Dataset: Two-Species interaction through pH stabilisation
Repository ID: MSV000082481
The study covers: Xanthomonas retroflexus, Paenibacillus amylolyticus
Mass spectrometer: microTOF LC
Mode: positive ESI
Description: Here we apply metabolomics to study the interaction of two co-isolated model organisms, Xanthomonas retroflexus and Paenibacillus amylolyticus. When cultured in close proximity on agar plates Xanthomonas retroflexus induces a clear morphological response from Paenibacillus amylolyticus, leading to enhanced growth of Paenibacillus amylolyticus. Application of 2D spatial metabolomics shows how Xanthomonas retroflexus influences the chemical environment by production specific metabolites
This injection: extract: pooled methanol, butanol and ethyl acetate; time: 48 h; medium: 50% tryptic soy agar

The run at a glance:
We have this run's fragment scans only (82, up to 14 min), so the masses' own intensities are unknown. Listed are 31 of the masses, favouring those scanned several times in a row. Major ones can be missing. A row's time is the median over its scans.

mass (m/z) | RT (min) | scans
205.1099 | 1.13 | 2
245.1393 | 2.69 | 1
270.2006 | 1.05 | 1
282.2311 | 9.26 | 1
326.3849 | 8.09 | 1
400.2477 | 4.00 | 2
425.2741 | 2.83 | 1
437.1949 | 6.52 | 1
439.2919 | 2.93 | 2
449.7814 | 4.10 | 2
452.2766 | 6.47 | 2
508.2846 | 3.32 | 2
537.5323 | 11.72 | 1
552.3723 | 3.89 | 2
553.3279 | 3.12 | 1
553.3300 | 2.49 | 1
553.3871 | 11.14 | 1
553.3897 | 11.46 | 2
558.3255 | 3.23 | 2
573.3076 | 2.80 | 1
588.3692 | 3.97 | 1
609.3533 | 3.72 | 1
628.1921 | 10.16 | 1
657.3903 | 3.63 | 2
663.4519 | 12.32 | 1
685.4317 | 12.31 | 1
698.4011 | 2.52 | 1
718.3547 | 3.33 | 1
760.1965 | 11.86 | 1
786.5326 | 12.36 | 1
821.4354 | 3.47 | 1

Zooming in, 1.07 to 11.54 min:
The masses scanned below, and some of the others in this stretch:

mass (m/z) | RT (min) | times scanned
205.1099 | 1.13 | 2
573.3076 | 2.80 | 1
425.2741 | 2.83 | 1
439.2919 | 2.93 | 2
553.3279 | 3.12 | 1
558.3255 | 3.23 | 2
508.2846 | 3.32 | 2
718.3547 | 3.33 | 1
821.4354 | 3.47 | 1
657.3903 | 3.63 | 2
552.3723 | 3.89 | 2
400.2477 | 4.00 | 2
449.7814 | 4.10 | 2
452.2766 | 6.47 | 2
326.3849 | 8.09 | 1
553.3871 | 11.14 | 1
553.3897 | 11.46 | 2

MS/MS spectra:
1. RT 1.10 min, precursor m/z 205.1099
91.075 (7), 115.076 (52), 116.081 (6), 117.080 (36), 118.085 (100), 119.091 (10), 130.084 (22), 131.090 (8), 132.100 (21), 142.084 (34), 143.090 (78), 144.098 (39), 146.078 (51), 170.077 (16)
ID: Reads as calcium adduct ion (CaC6H19N3O2+). A better scan would help confirm this.

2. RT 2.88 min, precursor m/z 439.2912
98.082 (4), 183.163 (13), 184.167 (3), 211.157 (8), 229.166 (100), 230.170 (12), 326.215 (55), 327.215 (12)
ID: Ion C22H39N4O5+, likely [M+H]+ of C22H38N4O5; structure open. A better scan would help confirm this.
Annotated peaks: 327.215 C18H31O5+; 326.215 C21H28NO2+; 229.166 C10H21N4O2+; 211.157 C10H19N4O+
Possible structures for C22H38N4O5 [M+H]+ (probability): CC(C)CC(N)C(=O)N1CCCC1C(=O)N1CCCC1C(=O)NC(CC(C)C)C(=O)O, p=0.08; CCC(C)C(N)C(=O)N1CCCC1C(=O)N1CCCC1C(=O)NC(CC(C)C)C(=O)O (in silico), p=0.06; CCC(C)C(NC(=O)C1CCCN1C(=O)C1CCCN1C(=O)C(N)CC(C)C)C(=O)O (in silico), p=0.03; CCC(C)C(N)C(=O)N1CCCC1C(=O)N1CCCC1C(=O)NC(C(=O)O)C(C)CC (in silico), p=0.03; something else, p=0.80

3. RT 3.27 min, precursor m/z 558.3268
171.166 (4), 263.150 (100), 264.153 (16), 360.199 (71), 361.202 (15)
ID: [M+H]+ of C29H43N5O6; a weak lead is CC(C)C(N)C(=O)NC(C(=O)N1CCCC1C(=O)N1CCCC1C(=O)NC(Cc1ccccc1)C(=O)O)C(C)C or something close to it. A better scan would help confirm this.

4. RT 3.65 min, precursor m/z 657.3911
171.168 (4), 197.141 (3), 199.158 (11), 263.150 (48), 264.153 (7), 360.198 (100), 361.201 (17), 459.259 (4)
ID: [M+H]+ of C34H52N6O7; probably CC(C)C(N)C(=O)NC(C(=O)NC(C(=O)N1CCCC1C(=O)N1CCCC1C(=O)NC(Cc1ccccc1)C(=O)O)C(C)C)C(C)C or a near isomer.
Annotated peaks: 360.198 C24H26NO2+; 199.158 C9H19N4O+

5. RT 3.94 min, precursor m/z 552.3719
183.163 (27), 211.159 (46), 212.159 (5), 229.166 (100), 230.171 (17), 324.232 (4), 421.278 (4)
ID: Ion formula probably C28H50N5O6+. A better scan would help confirm this.
Annotated peaks: 421.278 C22H37N4O4+; 229.166 C10H21N4O2+; 183.163 C9H19N4+
Possible structures for C28H49N5O6 [M+H]+ (probability): CCC(C)C(N)C(=O)N1CCCC1C(=O)NC(C(=O)N1CCCC1C(=O)NC(C(=O)O)C(C)CC)C(C)CC (in silico), p=0.08; CC(C)CC(N)C(=O)N1CCCC1C(=O)NC(CC(C)C)C(=O)N1CCCC1C(=O)NC(CC(C)C)C(=O)O, p=0.03; something else, p=0.89

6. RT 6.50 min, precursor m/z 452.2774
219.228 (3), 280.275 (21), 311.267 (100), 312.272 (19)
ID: Ion formula C21H43NO7P+; adduct and structure open. A better scan would help confirm this.

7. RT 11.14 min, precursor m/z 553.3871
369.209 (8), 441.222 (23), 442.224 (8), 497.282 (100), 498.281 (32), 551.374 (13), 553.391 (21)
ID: Reads as siloxane background ion. A better scan would help confirm this.

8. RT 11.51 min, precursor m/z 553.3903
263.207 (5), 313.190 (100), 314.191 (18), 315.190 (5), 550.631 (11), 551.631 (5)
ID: Ion formula probably C30H58NaO5S+. A better scan would help confirm this. Much of the strong signal is not assigned to this ion.

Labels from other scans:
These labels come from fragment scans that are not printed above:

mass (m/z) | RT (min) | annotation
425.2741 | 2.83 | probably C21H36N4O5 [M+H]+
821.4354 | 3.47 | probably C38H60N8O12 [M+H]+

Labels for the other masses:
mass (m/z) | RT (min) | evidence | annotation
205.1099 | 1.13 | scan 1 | probably a calcium adduct ion
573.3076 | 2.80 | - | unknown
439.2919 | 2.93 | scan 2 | probably C22H38N4O5 [M+H]+
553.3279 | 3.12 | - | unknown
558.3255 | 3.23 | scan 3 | tentatively CC(C)C(N)C(=O)NC(C(=O)N1CCCC1C(=O)N1CCCC1C(=O)NC(Cc1ccccc1)C(=O)O)C(C)C or an isomer, C29H43N5O6 [M+H]+
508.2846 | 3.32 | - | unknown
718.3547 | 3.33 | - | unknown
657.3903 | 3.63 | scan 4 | likely CC(C)C(N)C(=O)NC(C(=O)NC(C(=O)N1CCCC1C(=O)N1CCCC1C(=O)NC(Cc1ccccc1)C(=O)O)C(C)C)C(C)C or an isomer, C34H52N6O7 [M+H]+
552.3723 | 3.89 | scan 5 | tentatively C28H50N5O6+
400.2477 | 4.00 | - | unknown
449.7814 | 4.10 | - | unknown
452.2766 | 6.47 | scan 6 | probably C21H43NO7P+
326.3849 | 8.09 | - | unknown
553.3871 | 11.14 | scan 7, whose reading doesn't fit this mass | unknown
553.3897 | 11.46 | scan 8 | tentatively C30H58NaO5S+ (the spectrum may be mixed)